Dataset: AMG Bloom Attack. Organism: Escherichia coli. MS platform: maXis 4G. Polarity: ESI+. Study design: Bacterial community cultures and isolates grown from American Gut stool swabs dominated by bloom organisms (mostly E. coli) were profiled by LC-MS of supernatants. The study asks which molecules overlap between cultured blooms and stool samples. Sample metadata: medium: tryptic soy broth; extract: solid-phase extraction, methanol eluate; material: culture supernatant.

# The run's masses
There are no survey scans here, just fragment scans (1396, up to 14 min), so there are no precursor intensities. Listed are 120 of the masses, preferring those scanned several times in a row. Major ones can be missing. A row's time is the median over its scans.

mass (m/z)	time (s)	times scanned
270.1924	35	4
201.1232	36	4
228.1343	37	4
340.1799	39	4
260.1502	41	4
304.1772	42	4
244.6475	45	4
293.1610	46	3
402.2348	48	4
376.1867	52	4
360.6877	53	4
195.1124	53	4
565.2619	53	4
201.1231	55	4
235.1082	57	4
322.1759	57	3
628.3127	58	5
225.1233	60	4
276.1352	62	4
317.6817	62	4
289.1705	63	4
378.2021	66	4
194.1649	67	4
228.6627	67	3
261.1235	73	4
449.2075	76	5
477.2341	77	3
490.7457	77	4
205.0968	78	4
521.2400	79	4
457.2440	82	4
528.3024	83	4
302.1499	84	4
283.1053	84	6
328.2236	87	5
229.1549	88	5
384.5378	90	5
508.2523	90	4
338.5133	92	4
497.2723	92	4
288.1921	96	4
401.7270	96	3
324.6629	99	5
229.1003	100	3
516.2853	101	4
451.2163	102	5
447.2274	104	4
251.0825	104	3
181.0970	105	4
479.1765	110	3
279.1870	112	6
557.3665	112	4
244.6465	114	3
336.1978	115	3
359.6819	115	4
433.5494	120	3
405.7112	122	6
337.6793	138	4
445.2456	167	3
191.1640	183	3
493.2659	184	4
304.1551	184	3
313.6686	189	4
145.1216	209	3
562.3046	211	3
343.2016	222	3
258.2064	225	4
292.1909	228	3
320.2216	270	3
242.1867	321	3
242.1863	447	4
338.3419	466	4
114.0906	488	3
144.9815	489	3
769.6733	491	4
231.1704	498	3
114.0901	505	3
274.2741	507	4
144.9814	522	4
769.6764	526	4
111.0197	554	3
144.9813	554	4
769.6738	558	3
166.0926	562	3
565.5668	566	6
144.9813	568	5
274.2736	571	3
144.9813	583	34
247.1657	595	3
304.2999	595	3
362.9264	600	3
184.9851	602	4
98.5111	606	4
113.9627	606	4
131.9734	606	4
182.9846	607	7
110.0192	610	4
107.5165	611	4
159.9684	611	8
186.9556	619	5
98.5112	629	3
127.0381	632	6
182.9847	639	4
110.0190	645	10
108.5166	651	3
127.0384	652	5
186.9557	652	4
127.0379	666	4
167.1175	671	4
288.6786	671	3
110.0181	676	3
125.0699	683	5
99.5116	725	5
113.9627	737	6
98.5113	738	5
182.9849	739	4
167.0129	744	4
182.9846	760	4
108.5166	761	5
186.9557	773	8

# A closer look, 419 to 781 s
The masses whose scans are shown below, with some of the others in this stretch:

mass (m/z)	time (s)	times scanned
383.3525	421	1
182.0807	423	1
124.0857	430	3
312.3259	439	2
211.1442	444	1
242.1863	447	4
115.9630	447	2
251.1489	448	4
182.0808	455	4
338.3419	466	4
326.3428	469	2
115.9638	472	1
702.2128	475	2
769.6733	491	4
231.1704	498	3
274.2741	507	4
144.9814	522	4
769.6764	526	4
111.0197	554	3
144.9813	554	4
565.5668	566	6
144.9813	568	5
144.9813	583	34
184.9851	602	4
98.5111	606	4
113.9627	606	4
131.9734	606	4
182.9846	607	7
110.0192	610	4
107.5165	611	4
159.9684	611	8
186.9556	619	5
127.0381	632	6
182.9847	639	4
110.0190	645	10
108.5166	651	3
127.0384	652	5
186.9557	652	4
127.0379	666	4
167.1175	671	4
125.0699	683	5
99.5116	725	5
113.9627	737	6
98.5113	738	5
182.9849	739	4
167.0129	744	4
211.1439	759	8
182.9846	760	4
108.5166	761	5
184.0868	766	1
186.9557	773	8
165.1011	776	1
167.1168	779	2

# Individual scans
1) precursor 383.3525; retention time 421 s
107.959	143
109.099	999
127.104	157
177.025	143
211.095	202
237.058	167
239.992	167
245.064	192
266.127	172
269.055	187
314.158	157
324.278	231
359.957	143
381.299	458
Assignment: Composition C24H47O3+; not identified further. This scan alone may not settle the call. Some main peaks are unassigned, so the spectrum may be mixed.

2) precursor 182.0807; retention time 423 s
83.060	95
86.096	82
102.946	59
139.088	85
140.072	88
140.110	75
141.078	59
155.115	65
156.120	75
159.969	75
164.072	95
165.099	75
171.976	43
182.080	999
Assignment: Composition C9H12NO3+; not identified further. This scan alone may not settle the call.

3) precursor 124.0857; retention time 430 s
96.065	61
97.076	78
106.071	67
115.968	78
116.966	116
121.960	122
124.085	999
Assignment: Best ion formula, uncertain: C6H10N3+. This scan alone may not settle the call.

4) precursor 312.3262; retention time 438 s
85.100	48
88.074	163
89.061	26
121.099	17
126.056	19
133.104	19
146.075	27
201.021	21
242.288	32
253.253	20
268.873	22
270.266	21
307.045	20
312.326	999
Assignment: Best ion formula, uncertain: C20H42NO+.

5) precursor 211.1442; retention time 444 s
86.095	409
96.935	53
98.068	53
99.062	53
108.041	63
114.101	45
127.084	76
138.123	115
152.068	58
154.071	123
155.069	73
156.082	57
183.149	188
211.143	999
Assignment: Likely formula C11H18N2O2 ([M+H]+, ion C11H19N2O2+).

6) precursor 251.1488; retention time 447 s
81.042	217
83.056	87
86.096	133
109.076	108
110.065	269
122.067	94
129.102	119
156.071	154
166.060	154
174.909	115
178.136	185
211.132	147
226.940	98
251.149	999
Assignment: Best ion formula, uncertain: C12H19N4O2+. This scan alone may not settle the call.

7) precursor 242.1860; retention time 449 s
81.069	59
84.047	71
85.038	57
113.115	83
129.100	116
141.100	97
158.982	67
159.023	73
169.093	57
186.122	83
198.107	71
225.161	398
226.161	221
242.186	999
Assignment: Best ion formula, uncertain: C12H24N3O2+. This scan alone may not settle the call.

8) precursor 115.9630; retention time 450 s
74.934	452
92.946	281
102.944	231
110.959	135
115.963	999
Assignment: Likely inorganic or metal-containing ion. Estimated probability 0.80.

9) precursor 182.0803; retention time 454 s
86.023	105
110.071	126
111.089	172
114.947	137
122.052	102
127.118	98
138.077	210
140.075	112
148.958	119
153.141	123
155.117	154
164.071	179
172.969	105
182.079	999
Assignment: Best ion formula, uncertain: C9H12NO3+. This scan alone may not settle the call.

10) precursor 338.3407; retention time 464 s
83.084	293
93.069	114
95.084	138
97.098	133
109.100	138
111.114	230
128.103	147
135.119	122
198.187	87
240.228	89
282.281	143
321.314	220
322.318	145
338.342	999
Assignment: Tentatively the lipid FA 22:1 amide (C22H43NO, [M+H]+).

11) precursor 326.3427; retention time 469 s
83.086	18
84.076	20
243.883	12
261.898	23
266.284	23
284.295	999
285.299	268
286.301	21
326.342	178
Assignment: Composition C21H44NO+; not identified further. Estimated probability 0.98.
Assigned peaks: 284.295 = C18H38NO+ (C3H6 lost) | 326.342 = C21H44NO+ (precursor)

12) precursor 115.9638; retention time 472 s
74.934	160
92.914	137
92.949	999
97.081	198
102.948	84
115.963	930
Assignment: Likely inorganic or metal-containing ion. This scan alone may not settle the call. Estimated probability 0.77.

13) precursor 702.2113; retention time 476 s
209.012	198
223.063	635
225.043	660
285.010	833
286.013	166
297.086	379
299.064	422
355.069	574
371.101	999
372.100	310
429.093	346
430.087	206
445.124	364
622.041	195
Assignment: Likely siloxane background ion. This scan alone may not settle the call. Estimated probability 0.93.

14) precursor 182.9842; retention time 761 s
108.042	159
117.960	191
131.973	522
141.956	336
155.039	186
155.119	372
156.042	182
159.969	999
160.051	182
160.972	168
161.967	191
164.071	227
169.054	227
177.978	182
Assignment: Likely inorganic or metal-containing ion. This scan alone may not settle the call. Estimated probability 0.78.

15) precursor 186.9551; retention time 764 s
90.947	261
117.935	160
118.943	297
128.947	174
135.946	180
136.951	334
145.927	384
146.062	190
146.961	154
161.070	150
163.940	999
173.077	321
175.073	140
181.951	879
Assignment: Likely inorganic or metal-containing ion. This scan alone may not settle the call. Estimated probability 0.77.

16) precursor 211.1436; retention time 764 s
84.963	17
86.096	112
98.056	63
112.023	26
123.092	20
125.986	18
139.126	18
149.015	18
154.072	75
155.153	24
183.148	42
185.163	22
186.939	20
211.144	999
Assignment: Tentatively Cyclo(proline-leucine), CC(C)CC1NC(=O)C2CCCN2C1=O or a related isomer (C11H18N2O2, [M+H]+).

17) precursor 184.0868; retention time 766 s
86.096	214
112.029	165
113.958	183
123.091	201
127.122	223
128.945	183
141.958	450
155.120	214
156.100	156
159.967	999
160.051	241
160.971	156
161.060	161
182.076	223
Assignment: Likely inorganic or metal-containing ion. This scan alone may not settle the call. Estimated probability 0.78.

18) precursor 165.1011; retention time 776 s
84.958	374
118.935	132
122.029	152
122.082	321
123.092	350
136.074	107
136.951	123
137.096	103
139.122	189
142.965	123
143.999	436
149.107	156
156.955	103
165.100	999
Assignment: Best ion formula, uncertain: C9H13N2O+. This scan alone may not settle the call.

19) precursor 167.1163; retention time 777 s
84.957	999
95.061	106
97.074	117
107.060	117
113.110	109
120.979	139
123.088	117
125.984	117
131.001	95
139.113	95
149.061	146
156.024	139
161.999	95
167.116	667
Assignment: Best ion formula, uncertain: C9H15N2O+. This scan alone may not settle the call. Some main peaks are unassigned, so the spectrum may be mixed.

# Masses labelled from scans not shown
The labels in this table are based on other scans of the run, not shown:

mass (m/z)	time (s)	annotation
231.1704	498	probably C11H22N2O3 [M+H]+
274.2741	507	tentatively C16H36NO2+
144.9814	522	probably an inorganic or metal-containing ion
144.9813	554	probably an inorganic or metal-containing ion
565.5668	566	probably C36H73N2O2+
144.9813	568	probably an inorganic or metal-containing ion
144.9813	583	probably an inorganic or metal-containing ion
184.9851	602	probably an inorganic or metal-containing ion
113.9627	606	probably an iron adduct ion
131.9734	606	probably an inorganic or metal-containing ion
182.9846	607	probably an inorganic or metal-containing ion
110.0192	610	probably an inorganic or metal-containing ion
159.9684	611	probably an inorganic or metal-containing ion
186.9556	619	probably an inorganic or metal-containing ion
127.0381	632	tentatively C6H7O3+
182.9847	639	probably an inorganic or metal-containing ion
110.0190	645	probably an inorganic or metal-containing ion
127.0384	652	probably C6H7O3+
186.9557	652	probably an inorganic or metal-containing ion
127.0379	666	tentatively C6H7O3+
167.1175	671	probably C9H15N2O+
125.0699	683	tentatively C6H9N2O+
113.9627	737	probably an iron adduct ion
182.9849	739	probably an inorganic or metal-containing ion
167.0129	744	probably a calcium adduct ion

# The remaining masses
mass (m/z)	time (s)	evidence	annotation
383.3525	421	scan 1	probably C24H47O3+ (the spectrum may be mixed)
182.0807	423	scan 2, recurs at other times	probably C9H12NO3+ (perhaps background, or a peak's tail)
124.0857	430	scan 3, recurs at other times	tentatively C6H10N3+ (perhaps background, or a peak's tail)
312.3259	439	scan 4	tentatively C20H42NO+
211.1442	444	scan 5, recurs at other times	probably C11H18N2O2 [M+H]+ (perhaps background, or a peak's tail)
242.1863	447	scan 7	tentatively C12H24N3O2+
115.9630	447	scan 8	probably an inorganic or metal-containing ion
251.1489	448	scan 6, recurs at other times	tentatively C12H19N4O2+ (perhaps background, or a peak's tail)
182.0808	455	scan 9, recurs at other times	tentatively C9H12NO3+ (perhaps background, or a peak's tail)
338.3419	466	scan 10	tentatively FA 22:1 amide, C22H43NO [M+H]+, usually a lab contaminant
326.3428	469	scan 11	C21H44NO+
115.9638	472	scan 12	probably an inorganic or metal-containing ion
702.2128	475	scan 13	probably a siloxane background ion
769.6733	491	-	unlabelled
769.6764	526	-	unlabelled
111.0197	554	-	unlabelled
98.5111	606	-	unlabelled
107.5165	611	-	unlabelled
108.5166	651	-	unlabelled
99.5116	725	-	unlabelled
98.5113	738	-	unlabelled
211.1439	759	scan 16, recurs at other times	tentatively Cyclo(proline-leucine) or an isomer, C11H18N2O2 [M+H]+ (perhaps background, or a peak's tail)
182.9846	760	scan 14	probably an inorganic or metal-containing ion
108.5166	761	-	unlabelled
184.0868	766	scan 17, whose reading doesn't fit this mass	unlabelled
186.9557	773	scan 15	probably an inorganic or metal-containing ion
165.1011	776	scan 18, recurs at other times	tentatively C9H13N2O+ (perhaps background, or a peak's tail)
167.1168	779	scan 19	tentatively C9H15N2O+ (the spectrum may be mixed)